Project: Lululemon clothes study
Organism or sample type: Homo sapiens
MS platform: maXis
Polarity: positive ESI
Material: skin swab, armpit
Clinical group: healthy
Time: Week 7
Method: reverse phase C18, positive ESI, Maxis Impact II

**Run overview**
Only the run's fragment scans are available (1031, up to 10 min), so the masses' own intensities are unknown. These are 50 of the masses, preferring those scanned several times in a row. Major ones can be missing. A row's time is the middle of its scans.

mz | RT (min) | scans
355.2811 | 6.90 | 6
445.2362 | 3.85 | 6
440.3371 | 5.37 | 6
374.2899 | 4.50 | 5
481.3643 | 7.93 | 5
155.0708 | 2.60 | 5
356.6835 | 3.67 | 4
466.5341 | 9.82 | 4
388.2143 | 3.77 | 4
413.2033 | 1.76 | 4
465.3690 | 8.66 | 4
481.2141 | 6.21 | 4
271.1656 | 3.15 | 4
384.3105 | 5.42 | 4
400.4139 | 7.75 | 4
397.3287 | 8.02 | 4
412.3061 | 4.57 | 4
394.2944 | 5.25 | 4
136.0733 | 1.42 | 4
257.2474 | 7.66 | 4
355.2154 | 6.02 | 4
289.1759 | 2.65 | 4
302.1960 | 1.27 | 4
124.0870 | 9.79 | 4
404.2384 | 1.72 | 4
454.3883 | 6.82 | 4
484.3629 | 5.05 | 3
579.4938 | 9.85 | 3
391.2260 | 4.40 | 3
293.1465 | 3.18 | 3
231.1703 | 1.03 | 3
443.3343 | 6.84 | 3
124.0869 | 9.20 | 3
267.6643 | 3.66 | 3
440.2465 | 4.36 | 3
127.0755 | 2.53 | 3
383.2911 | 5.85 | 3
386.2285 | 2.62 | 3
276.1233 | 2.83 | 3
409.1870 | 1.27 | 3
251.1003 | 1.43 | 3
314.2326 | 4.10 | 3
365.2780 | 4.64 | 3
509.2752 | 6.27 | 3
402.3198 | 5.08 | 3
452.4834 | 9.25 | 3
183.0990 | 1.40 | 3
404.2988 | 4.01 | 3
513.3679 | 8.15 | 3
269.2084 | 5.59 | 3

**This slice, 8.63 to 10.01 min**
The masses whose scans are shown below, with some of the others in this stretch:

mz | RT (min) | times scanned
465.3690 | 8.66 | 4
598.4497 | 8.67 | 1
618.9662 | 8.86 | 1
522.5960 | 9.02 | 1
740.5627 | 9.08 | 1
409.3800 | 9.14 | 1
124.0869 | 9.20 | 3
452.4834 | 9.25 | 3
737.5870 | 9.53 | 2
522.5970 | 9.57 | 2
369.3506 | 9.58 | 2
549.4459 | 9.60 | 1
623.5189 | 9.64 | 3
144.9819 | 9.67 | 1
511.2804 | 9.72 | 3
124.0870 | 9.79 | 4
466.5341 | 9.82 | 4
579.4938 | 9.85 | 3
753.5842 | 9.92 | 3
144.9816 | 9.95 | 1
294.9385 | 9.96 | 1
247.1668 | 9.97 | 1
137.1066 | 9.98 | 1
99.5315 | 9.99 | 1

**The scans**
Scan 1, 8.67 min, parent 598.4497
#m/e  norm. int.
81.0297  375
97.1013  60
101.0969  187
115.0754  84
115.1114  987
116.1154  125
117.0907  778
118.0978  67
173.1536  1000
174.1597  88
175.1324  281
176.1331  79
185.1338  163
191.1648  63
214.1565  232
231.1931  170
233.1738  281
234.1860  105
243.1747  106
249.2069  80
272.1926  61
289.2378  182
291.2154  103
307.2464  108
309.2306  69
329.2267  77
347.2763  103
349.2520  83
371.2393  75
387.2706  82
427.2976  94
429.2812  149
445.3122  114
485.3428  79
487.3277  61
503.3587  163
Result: C30H64NO10+; most likely C30H60O10 as [M+NH4]+. No structure assigned. Confidence 0.76.
Peak formulas, by exact mass:
  m/z 97.1013 C7H13+
  m/z 101.0969 C6H13O+
  m/z 115.0754 C6H11O2+
  m/z 115.1114 C7H15O+
  m/z 117.0907 C6H13O2+
  m/z 173.1536 C10H21O2+
  m/z 175.1324 C9H19O3+
  m/z 185.1338 C14H17+
  m/z 191.1648 C10H23O3+
  m/z 231.1931 C13H27O3+
  m/z 233.1738 C12H25O4+
  m/z 234.1860 C15H24NO+
  m/z 243.1747 C17H23O+
  m/z 249.2069 C13H29O4+
  m/z 289.2378 C16H33O4+
  m/z 291.2154 C15H31O5+
  m/z 307.2464 C16H35O5+
  m/z 347.2763 C19H39O5+
  m/z 485.3428 C27H49O7+
  m/z 503.3587 C27H51O8+

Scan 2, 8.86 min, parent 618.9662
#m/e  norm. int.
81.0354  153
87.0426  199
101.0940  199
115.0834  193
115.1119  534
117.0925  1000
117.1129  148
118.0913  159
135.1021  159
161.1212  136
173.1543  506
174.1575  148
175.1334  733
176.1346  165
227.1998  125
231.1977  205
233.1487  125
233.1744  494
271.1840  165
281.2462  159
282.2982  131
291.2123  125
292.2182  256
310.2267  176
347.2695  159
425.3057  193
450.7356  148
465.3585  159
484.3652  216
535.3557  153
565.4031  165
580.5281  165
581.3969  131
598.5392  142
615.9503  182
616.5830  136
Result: Fragments with one fitting formula: 117.1129 C4H13N4+, 87.0426 C4H7O2+, 81.0354 C5H5O+. Formula: undetermined. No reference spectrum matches.

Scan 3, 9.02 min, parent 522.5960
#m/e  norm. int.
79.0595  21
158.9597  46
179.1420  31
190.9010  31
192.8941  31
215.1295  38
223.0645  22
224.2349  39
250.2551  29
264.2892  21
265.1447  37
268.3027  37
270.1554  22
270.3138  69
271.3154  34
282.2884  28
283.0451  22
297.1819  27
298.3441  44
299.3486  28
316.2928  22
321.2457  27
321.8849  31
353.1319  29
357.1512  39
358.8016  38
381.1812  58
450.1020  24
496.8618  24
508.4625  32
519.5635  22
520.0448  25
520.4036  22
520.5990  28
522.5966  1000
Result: Tentative composition C36H76N+.

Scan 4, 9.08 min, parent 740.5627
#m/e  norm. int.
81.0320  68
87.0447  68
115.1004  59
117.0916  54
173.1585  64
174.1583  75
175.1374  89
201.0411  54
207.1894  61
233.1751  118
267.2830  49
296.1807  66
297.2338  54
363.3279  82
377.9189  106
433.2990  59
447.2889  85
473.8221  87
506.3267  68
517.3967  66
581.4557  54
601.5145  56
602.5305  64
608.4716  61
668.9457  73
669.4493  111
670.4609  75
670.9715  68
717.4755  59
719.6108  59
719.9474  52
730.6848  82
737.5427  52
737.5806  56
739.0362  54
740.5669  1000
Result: Tentative composition C40H79NNaO9+. Another ion of the same compound would help confirm this.

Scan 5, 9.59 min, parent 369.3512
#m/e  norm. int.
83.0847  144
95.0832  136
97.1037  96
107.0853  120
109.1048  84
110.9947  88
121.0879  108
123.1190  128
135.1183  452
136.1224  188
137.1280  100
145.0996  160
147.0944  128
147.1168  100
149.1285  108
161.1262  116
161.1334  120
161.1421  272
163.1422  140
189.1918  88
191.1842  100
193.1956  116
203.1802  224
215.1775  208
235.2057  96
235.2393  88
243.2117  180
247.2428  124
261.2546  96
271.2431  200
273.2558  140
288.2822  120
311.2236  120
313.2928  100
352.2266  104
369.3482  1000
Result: Tentative composition C27H45+. Confidence 0.82.
Peak formulas, by exact mass:
  m/z 83.0847 C6H11+
  m/z 107.0853 C8H11+
  m/z 135.1183 C10H15+
  m/z 145.0996 C11H13+
  m/z 147.1168 C11H15+
  m/z 161.1334 C12H17+
  m/z 193.1956 C14H25+
  m/z 203.1802 C15H23+
  m/z 215.1775 C16H23+
  m/z 243.2117 C18H27+
  m/z 247.2428 C18H31+
  m/z 271.2431 C20H31+
  m/z 273.2558 C20H33+
  m/z 313.2928 C23H37+
  m/z 369.3482 C27H45+ precursor

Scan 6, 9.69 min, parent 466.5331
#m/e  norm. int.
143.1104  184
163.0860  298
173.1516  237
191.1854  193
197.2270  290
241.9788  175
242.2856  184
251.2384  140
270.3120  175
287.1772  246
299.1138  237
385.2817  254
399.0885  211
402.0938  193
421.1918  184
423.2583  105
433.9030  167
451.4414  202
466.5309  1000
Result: Tentative composition C32H68N+. This scan alone may not settle the call. Some main peaks are unassigned, so the spectrum may be mixed.

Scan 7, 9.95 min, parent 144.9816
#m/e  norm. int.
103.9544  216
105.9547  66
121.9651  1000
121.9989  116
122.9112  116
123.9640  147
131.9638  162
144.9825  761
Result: Reads as inorganic or metal-containing ion. Confidence 0.80.

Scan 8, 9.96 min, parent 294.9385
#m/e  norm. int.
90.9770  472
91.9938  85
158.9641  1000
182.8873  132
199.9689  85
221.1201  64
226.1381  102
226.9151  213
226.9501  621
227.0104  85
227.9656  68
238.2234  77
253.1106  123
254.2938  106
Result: Reads as salt cluster ion. Confidence 0.97.

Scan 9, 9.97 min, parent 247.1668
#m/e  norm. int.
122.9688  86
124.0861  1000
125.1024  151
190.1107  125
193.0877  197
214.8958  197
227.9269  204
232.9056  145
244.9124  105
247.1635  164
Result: Tentative composition C12H19N6+. This scan alone may not settle the call. Confidence 0.72.
Peak formulas, by exact mass:
  m/z 124.0861 C6H10N3+
  m/z 190.1107 C9H12N5+

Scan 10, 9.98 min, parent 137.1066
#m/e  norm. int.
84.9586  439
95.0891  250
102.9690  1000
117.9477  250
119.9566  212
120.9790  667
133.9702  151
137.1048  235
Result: Tentative composition C8H13N2+. This scan alone may not settle the call. Some main peaks are unassigned, so the spectrum may be mixed.

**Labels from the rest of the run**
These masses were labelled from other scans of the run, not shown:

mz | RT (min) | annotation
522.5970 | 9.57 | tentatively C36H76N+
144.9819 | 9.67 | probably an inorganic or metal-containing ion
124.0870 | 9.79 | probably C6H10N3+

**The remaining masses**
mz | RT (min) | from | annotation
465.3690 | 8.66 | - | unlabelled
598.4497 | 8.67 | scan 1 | probably C30H60O10 [M+NH4]+
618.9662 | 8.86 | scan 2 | unlabelled
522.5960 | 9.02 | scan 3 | tentatively C36H76N+
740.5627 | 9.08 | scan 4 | tentatively C40H79NNaO9+
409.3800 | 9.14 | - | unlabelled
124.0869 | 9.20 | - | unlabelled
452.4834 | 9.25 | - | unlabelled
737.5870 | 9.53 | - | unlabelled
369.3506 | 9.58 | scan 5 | tentatively C27H45+
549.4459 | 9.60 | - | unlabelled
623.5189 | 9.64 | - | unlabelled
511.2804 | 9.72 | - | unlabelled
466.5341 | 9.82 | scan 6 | tentatively C32H68N+ (the spectrum may be mixed)
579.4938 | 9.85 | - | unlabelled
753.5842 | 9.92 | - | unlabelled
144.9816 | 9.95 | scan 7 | probably an inorganic or metal-containing ion
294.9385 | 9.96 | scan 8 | probably a salt cluster ion
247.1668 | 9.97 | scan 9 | tentatively C12H19N6+
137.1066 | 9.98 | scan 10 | tentatively C8H13N2+ (the spectrum may be mixed)
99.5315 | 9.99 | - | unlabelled